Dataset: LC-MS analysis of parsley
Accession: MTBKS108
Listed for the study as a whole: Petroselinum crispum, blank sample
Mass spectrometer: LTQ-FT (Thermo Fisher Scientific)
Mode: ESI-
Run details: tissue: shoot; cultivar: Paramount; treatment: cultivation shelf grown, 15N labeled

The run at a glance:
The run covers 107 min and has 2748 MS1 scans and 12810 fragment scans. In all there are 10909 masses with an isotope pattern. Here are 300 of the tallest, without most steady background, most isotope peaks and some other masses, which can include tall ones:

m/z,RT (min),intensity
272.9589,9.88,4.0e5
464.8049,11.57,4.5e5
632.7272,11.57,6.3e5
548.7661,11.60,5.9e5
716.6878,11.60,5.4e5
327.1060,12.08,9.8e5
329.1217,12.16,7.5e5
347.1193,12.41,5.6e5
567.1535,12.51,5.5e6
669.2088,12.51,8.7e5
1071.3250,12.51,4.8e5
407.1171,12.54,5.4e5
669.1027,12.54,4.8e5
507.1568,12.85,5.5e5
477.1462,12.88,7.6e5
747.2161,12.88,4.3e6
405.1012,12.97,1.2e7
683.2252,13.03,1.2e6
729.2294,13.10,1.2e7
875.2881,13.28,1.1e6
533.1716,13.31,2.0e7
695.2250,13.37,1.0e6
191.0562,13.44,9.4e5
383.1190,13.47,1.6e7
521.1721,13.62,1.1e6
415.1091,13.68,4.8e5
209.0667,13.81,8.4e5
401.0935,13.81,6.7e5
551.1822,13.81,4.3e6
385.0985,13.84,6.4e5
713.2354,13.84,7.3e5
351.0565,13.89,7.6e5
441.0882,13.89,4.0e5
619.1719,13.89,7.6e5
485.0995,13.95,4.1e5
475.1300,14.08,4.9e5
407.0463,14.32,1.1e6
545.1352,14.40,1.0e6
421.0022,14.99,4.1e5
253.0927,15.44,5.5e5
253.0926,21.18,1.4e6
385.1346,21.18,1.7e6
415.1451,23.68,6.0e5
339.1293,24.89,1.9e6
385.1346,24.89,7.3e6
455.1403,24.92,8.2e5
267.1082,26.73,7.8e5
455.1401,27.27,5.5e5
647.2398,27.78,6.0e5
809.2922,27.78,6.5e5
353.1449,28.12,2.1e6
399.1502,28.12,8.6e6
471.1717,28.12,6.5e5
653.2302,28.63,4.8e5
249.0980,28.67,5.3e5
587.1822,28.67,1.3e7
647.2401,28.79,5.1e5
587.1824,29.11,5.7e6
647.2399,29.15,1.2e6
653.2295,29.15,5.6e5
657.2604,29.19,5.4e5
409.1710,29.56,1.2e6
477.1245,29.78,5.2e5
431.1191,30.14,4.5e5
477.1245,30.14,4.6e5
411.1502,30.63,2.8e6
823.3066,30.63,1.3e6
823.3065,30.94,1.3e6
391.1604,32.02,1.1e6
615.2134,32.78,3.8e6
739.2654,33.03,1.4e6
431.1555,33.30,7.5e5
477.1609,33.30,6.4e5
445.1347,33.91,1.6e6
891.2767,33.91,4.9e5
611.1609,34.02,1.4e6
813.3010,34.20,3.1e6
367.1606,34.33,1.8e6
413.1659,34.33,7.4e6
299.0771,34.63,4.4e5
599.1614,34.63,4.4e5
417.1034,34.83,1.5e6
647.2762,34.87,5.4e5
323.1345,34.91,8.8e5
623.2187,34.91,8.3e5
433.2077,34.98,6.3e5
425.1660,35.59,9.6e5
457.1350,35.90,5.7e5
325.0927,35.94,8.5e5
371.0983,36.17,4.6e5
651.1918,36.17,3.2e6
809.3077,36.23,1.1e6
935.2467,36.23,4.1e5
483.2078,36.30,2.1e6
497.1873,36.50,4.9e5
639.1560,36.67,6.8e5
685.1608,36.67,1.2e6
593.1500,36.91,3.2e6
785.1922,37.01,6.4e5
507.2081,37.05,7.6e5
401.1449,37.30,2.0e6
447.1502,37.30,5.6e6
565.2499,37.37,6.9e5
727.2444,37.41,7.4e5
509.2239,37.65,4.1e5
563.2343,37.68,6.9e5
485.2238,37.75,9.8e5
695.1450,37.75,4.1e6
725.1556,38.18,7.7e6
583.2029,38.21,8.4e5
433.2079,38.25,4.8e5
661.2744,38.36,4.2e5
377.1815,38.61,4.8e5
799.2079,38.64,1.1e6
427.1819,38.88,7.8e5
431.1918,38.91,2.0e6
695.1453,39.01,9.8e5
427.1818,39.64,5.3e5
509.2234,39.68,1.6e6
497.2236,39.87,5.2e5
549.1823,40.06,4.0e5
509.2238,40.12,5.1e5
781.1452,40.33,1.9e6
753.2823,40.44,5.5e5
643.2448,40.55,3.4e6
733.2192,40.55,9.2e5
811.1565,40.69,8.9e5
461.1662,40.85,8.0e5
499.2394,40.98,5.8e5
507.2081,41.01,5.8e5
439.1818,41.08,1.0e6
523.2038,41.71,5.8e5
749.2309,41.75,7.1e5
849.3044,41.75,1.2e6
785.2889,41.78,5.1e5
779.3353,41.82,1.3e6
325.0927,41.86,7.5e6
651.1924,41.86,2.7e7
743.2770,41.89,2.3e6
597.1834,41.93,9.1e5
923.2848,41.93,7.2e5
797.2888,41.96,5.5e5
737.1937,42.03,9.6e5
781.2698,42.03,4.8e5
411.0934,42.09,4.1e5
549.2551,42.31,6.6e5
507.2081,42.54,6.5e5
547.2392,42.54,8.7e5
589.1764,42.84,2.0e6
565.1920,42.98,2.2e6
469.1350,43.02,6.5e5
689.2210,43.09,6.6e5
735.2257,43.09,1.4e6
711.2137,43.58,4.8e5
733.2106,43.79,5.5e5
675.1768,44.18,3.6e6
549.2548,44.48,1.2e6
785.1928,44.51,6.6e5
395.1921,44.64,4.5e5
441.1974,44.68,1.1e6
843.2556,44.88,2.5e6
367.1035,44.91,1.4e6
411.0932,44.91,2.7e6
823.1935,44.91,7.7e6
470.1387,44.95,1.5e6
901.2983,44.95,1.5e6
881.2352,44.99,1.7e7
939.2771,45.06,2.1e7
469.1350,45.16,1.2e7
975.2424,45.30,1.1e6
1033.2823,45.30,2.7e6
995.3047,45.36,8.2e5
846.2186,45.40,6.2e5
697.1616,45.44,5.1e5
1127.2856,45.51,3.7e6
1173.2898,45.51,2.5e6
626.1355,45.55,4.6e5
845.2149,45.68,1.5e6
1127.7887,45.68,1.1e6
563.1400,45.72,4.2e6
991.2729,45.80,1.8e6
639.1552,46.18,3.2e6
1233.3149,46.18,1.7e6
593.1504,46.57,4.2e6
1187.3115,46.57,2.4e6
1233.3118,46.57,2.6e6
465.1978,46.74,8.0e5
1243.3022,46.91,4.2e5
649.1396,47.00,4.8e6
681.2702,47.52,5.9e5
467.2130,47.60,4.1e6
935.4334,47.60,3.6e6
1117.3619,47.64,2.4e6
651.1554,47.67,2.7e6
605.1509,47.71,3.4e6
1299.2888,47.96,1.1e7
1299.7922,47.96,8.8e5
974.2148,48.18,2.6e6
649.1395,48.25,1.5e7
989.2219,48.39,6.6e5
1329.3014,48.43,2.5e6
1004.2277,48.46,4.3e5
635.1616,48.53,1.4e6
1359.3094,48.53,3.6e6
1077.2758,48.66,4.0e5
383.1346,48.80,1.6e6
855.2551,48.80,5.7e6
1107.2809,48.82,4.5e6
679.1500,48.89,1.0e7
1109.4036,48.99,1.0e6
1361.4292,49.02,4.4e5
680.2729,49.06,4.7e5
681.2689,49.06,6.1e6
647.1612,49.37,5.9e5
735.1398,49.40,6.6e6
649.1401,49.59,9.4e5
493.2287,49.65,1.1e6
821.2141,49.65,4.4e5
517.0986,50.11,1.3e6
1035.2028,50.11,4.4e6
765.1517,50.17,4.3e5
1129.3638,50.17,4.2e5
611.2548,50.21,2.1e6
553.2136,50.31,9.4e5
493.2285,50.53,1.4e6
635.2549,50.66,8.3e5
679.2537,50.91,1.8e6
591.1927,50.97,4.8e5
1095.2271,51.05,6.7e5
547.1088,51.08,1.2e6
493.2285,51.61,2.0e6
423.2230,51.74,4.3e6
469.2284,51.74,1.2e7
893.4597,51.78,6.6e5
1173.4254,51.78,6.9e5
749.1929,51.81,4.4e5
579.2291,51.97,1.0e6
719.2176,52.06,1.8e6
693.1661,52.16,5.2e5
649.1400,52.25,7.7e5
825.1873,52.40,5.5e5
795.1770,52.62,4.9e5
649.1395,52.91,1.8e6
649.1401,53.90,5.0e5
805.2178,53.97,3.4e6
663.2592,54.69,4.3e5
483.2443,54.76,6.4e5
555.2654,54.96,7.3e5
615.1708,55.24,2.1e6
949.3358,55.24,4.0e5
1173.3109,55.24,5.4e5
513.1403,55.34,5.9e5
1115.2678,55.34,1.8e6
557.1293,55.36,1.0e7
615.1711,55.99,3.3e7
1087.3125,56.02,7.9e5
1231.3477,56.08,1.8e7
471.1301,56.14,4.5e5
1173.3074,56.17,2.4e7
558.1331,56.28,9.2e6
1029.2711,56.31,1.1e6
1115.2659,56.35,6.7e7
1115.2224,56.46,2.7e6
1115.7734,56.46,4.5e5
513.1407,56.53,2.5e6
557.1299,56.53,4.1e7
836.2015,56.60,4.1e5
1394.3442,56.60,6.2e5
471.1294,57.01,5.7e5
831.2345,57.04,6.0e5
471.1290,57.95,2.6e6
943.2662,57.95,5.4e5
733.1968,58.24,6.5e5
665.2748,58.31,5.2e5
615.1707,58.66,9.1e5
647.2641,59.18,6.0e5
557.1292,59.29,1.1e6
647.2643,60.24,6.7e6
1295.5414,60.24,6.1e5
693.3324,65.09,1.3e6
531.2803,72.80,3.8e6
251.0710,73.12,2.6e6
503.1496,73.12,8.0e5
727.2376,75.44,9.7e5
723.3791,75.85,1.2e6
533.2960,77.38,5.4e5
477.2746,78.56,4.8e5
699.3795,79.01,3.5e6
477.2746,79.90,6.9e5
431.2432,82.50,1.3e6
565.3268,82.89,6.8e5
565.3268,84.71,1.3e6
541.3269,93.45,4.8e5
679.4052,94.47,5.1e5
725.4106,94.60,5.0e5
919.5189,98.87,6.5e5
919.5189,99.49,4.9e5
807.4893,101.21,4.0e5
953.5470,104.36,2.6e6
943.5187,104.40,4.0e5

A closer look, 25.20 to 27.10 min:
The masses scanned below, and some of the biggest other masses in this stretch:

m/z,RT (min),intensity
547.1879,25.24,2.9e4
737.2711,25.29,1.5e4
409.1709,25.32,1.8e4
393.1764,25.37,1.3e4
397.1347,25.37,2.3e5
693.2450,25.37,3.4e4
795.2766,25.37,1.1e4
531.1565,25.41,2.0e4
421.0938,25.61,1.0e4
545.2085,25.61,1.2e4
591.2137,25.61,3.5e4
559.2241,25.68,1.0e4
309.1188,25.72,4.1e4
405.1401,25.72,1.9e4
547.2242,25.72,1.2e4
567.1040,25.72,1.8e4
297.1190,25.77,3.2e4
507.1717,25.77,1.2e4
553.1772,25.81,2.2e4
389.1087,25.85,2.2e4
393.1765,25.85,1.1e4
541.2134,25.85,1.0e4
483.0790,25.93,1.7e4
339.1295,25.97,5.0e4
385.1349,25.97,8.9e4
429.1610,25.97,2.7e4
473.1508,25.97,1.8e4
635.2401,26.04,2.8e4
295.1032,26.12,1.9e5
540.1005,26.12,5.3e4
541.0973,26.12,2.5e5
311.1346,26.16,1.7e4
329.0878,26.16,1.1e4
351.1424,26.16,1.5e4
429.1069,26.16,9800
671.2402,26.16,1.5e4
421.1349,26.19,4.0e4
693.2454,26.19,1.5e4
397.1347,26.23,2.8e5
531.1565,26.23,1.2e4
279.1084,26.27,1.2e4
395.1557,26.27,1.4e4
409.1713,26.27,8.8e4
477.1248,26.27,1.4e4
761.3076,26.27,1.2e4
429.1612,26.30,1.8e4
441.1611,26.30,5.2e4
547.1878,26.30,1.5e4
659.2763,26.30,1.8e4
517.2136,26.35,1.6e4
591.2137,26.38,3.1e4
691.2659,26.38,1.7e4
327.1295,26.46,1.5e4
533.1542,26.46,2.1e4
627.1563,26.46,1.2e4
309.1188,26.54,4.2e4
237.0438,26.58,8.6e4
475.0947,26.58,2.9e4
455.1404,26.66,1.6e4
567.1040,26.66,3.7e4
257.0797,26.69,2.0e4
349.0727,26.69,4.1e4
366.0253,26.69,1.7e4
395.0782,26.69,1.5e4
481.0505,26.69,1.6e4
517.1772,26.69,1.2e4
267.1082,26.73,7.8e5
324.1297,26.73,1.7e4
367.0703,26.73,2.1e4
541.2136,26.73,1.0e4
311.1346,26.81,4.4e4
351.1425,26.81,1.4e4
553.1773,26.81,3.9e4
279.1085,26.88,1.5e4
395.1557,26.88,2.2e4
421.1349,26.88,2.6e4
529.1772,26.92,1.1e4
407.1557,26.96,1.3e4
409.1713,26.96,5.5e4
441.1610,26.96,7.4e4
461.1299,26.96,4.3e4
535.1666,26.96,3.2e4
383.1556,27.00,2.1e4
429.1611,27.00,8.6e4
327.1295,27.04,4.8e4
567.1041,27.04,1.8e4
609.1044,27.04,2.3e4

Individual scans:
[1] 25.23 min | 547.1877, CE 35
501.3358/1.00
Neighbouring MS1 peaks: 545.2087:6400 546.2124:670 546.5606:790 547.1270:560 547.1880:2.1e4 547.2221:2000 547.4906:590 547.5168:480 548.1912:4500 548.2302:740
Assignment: Tentative composition C20H35O17-. Some main peaks are unassigned, so the spectrum may be mixed.

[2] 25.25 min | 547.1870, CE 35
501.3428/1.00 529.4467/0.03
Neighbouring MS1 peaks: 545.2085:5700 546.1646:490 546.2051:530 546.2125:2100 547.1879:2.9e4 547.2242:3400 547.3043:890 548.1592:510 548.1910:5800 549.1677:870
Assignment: Tentative composition C20H35O17-. This scan alone may not settle the call. Some main peaks are unassigned, so the spectrum may be mixed.

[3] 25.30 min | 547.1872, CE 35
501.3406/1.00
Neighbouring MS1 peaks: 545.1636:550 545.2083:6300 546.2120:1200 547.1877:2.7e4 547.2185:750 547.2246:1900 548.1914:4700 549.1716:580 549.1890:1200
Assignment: Tentative composition C20H35O17-. This scan alone may not settle the call. Some main peaks are unassigned, so the spectrum may be mixed.

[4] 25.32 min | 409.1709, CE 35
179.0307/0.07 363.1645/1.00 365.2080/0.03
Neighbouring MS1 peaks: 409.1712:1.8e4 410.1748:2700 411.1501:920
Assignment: The ion is C17H29O11-.
Assigned peaks: 363.1645 C16H27O9-

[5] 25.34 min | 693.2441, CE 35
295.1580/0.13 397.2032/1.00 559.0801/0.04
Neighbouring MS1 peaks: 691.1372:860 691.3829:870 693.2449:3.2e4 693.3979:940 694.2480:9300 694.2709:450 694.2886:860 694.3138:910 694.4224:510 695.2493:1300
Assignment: Tentative formulas, best first: C39H37N2O10- 0.11. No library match.

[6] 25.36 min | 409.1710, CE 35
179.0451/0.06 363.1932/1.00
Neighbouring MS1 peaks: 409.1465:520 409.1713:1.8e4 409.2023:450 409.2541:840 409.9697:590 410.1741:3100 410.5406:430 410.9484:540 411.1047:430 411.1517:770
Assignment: The ion is C17H29O11-. This scan alone may not settle the call. Some main peaks are unassigned, so the spectrum may be mixed.

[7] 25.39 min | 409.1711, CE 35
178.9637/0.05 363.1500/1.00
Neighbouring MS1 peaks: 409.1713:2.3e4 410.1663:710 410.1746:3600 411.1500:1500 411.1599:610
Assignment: The ion is C17H29O11-. This scan alone may not settle the call. Some main peaks are unassigned, so the spectrum may be mixed.

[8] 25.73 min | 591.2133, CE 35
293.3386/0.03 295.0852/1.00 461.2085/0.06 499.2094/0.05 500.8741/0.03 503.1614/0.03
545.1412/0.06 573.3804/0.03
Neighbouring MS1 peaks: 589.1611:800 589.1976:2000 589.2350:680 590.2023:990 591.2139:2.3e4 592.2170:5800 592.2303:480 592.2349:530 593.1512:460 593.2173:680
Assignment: Tentative formulas, best first: C27H35N4O9S- 0.14. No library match.

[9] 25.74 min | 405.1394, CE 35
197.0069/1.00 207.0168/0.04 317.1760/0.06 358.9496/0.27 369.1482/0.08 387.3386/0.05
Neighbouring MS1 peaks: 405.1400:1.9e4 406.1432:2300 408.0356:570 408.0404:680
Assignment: Tentative formulas, best first: C22H21N4O2S- 0.10. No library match.

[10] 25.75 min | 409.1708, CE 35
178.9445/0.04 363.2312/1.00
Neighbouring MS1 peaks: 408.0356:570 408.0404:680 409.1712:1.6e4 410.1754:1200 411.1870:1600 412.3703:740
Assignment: Tentative composition C17H29O11-. This scan alone may not settle the call. Some main peaks are unassigned, so the spectrum may be mixed.

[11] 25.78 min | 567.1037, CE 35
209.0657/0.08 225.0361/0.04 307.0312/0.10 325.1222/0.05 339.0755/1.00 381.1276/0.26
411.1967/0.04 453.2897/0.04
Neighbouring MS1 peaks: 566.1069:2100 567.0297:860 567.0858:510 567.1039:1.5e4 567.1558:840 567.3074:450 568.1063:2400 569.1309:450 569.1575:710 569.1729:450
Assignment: Tentative formulas, best first: C22H23N4O12S- 0.22. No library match.

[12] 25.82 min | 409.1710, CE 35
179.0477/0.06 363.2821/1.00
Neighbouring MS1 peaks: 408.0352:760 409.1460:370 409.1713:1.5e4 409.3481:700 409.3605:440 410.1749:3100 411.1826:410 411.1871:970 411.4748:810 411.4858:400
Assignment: Tentative composition C17H29O11-. This scan alone may not settle the call. Some main peaks are unassigned, so the spectrum may be mixed.

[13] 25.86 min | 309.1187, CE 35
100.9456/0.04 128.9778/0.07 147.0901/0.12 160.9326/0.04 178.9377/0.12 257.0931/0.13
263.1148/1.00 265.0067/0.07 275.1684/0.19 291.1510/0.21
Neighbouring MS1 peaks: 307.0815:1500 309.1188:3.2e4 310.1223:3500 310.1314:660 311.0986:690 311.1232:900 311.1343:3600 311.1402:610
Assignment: Tentative composition C12H21O9-.
Assigned peaks: 263.1148 C11H19O7-

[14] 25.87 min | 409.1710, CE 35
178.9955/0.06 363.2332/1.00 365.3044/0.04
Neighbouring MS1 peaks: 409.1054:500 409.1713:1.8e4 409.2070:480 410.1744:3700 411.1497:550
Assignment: Tentative composition C17H29O11-. This scan alone may not settle the call. Some main peaks are unassigned, so the spectrum may be mixed.

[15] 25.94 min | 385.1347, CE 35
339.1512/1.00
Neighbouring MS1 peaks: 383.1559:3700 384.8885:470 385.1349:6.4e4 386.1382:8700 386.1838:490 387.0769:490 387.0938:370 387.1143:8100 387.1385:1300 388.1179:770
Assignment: Tentative composition C14H25O12-. This scan alone may not settle the call. Some main peaks are unassigned, so the spectrum may be mixed.

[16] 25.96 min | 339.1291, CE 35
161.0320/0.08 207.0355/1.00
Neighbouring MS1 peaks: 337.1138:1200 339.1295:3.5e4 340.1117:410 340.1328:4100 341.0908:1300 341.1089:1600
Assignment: Tentative composition C13H23O10-. This ion alone may not settle the call.

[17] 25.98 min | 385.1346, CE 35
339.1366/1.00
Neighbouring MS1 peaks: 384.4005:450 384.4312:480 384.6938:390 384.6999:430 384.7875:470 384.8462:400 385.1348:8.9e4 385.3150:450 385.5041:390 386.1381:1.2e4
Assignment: Tentative composition C14H25O12-. This scan alone may not settle the call. Some main peaks are unassigned, so the spectrum may be mixed.

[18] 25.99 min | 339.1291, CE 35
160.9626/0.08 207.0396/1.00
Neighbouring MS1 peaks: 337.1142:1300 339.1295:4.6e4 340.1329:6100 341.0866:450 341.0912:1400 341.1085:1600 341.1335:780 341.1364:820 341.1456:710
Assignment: Tentative composition C13H23O10-. This ion alone may not settle the call. Some main peaks are unassigned, so the spectrum may be mixed.

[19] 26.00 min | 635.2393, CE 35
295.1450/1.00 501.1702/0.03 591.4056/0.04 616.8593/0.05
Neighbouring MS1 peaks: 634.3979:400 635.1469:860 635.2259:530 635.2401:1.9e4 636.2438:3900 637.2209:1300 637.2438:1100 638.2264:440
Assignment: Tentative formulas, best first: C29H39N4O10S- 0.13. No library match.

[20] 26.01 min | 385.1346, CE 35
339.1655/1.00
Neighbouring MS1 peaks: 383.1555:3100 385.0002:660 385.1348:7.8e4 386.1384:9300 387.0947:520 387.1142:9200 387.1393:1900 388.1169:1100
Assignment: Tentative composition C14H25O12-. This scan alone may not settle the call. Some main peaks are unassigned, so the spectrum may be mixed.

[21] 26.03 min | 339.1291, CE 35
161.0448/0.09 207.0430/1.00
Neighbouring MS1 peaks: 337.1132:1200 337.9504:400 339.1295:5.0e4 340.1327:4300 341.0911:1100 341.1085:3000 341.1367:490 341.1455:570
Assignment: Tentative composition C13H23O10-. This ion alone may not settle the call. Some main peaks are unassigned, so the spectrum may be mixed.

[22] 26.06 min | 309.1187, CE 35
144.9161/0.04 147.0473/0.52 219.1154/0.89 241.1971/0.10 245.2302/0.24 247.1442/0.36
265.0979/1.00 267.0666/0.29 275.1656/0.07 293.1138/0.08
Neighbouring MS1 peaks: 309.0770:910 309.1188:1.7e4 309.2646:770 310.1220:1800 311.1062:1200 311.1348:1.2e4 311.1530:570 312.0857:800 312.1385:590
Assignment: Tentative composition C12H21O9-. This scan alone may not settle the call. Some main peaks are unassigned, so the spectrum may be mixed.

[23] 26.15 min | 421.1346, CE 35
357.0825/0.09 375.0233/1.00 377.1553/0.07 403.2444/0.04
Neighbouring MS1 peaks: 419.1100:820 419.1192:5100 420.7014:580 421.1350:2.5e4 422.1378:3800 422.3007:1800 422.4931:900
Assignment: The ion is C17H25O12-. This scan alone may not settle the call. Some main peaks are unassigned, so the spectrum may be mixed.

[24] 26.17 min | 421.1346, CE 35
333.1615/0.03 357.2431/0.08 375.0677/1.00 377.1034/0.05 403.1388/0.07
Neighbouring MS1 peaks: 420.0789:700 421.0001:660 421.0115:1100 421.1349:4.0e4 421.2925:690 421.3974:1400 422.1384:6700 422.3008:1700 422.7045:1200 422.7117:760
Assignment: The ion is C17H25O12-. This scan alone may not settle the call. Some main peaks are unassigned, so the spectrum may be mixed.

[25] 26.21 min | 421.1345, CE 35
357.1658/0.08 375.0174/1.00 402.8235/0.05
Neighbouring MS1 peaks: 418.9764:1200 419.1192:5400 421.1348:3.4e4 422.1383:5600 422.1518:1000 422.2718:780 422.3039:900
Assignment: The ion is C17H25O12-. This scan alone may not settle the call. Some main peaks are unassigned, so the spectrum may be mixed.

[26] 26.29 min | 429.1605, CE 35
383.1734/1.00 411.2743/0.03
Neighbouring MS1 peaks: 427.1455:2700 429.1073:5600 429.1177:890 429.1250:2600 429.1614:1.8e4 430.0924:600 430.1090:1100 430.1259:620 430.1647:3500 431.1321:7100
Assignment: Tentative formulas, best first: C21H25N4O4S- 0.21. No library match.

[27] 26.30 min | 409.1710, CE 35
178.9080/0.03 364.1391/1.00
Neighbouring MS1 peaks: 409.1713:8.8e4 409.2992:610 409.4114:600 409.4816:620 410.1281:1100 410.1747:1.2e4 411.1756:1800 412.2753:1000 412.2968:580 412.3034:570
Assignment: Tentative composition C17H29O11-. This scan alone may not settle the call.
Assigned peaks: 364.1391 C15H24O10-•

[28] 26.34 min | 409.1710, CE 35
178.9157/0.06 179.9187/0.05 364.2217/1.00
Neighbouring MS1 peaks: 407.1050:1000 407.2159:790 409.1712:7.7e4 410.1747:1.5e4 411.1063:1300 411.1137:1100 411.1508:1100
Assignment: Tentative composition C17H29O11-. This scan alone may not settle the call. Some main peaks are unassigned, so the spectrum may be mixed.

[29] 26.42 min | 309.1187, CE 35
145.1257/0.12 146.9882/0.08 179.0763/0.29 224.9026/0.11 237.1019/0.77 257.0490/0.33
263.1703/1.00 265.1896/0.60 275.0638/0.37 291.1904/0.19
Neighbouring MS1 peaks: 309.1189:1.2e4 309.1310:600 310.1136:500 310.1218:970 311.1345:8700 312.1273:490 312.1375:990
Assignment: Tentative composition C12H21O9-. This scan alone may not settle the call. Some main peaks are unassigned, so the spectrum may be mixed.

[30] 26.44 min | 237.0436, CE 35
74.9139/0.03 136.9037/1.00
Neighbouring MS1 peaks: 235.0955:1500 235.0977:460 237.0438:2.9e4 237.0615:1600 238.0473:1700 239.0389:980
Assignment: Likely inorganic or metal-containing ion.

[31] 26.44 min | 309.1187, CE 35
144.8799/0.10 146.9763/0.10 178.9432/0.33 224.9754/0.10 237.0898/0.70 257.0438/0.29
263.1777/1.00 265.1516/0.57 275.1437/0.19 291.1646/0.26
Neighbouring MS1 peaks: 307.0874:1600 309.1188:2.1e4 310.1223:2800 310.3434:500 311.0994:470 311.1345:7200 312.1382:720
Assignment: Tentative composition C12H21O9-. This scan alone may not settle the call. Some main peaks are unassigned, so the spectrum may be mixed.

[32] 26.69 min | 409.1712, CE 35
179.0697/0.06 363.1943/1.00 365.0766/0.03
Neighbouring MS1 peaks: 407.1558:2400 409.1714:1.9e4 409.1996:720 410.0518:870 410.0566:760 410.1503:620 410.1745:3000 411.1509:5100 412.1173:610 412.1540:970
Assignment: Tentative composition C17H29O11-. This scan alone may not settle the call. Some main peaks are unassigned, so the spectrum may be mixed.

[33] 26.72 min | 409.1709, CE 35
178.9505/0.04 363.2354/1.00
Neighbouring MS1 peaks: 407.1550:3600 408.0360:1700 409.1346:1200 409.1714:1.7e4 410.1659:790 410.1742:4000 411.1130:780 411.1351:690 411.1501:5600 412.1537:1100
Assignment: Tentative composition C17H29O11-. This scan alone may not settle the call. Some main peaks are unassigned, so the spectrum may be mixed.

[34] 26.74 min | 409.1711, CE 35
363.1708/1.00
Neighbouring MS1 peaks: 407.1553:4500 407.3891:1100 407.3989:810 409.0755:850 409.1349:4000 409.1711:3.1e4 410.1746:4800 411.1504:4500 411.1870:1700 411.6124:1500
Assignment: Tentative composition C17H29O11-. This scan alone may not settle the call.

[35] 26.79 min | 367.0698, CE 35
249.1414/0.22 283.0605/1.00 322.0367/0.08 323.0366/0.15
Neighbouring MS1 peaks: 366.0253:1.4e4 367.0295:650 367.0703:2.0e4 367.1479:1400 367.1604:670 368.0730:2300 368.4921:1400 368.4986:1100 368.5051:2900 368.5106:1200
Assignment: Tentative formulas, best first: C15H16N2O7P- 0.41. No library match.

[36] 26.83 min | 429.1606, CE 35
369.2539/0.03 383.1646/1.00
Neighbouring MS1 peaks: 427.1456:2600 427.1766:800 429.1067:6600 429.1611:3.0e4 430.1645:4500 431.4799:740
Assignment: Tentative formulas, best first: C20H31O6P2- 0.34. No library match.

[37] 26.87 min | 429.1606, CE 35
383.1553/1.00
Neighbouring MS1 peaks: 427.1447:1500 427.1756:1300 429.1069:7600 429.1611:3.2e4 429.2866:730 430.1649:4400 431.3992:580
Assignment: Tentative composition C16H29O13-.
Assigned peaks: 383.1553 C15H27O11-

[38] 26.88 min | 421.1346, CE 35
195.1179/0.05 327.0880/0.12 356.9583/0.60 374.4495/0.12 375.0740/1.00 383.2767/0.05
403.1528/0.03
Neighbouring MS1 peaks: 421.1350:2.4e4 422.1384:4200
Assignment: Tentative composition C17H25O12-. This ion alone may not settle the call. Some main peaks are unassigned, so the spectrum may be mixed.

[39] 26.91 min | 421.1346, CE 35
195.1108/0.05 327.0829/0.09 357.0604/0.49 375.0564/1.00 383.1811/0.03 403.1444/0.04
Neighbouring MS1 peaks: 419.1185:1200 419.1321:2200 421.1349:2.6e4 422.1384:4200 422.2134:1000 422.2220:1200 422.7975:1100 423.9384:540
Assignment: Tentative composition C17H25O12-. This ion alone may not settle the call. Some main peaks are unassigned, so the spectrum may be mixed.

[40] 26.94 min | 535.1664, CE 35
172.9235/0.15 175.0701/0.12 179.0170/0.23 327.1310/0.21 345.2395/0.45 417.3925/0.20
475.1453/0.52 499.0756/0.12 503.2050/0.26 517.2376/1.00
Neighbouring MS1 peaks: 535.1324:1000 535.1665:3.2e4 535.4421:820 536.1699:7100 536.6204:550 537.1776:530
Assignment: Tentative composition C22H31O15-. Some main peaks are unassigned, so the spectrum may be mixed.

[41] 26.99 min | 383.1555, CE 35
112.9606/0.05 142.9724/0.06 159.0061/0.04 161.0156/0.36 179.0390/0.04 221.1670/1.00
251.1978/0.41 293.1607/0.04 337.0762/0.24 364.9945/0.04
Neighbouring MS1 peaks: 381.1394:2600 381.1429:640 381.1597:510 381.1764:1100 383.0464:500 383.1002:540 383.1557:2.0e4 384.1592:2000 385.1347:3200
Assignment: Elutes with scan 37, whose fragments include this mass, so it may be a piece formed before the scan. From this scan alone: Tentative composition C15H27O11-. This scan alone may not settle the call. Some main peaks are unassigned, so the spectrum may be mixed.

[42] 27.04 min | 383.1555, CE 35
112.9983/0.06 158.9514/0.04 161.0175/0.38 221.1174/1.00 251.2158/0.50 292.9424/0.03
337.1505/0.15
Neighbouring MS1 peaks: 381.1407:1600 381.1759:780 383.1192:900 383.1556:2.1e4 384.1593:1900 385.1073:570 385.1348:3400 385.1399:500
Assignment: Elutes with scan 37, which has this ion among its fragments, so it may be a piece broken off in the ion source. From this scan alone: Tentative composition C15H27O11-. This scan alone may not settle the call.
Assigned peaks: 221.1174 C13H17O3-; 337.1505 C14H25O9-

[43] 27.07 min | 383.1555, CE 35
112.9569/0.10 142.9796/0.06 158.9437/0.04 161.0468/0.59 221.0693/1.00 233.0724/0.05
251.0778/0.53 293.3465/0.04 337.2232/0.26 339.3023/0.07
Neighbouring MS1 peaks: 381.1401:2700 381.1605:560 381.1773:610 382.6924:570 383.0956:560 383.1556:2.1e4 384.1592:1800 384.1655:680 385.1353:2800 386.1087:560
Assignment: This mass peaks at the same time as that of scan 37, whose fragments include this mass, so it may be a piece broken off in the ion source. Without that clue: Tentative composition C15H27O11-. Some main peaks are unassigned, so the spectrum may be mixed.

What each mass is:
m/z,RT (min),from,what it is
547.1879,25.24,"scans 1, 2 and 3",tentatively C20H35O17- (the spectrum may be mixed)
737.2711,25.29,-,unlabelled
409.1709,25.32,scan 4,C17H29O11-
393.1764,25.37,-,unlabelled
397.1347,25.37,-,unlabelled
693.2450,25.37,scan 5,unlabelled
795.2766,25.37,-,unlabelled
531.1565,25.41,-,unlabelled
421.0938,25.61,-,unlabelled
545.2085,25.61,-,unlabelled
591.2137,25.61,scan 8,unlabelled
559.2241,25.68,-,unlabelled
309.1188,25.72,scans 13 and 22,tentatively C12H21O9-
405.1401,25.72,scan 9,unlabelled
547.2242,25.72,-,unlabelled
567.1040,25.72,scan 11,unlabelled
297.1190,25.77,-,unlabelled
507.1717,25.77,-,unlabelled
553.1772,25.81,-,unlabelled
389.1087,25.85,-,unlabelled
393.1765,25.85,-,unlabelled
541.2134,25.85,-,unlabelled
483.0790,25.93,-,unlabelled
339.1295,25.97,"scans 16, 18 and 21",tentatively C13H23O10-
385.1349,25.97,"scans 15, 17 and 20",tentatively C14H25O12- (the spectrum may be mixed)
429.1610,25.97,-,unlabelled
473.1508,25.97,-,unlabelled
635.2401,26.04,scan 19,unlabelled
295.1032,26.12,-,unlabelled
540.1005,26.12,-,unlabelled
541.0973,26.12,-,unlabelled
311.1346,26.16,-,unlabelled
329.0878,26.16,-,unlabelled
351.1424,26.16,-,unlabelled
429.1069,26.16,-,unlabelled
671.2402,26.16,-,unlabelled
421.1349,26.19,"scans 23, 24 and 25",probably C17H25O12- (the spectrum may be mixed)
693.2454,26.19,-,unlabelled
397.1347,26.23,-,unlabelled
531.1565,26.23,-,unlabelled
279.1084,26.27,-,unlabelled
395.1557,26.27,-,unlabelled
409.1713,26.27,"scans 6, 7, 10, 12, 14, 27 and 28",probably C17H29O11- (the spectrum may be mixed)
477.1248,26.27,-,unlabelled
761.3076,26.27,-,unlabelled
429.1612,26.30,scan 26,unlabelled
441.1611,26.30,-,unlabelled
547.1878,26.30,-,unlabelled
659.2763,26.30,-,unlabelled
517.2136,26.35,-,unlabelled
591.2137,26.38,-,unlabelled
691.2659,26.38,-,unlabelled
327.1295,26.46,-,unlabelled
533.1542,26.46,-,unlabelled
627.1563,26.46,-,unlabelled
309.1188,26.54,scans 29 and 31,tentatively C12H21O9- (the spectrum may be mixed)
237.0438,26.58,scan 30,probably an inorganic or metal-containing ion
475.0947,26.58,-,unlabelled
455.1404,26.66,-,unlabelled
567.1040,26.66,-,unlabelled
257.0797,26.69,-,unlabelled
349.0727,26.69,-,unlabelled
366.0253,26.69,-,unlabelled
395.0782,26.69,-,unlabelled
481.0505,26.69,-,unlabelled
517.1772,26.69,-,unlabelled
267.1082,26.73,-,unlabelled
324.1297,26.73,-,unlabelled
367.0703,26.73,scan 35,unlabelled
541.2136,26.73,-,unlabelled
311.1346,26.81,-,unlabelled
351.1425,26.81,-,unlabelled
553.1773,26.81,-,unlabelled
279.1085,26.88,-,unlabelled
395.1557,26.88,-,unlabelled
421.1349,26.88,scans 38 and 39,tentatively C17H25O12- (the spectrum may be mixed)
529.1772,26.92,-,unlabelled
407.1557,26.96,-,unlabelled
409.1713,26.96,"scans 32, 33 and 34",tentatively C17H29O11- (the spectrum may be mixed)
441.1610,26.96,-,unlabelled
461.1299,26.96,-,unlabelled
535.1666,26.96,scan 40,tentatively C22H31O15- (the spectrum may be mixed)
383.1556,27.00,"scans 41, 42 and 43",tentatively C15H27O11- (the spectrum may be mixed)
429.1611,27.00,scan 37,tentatively C16H29O13-
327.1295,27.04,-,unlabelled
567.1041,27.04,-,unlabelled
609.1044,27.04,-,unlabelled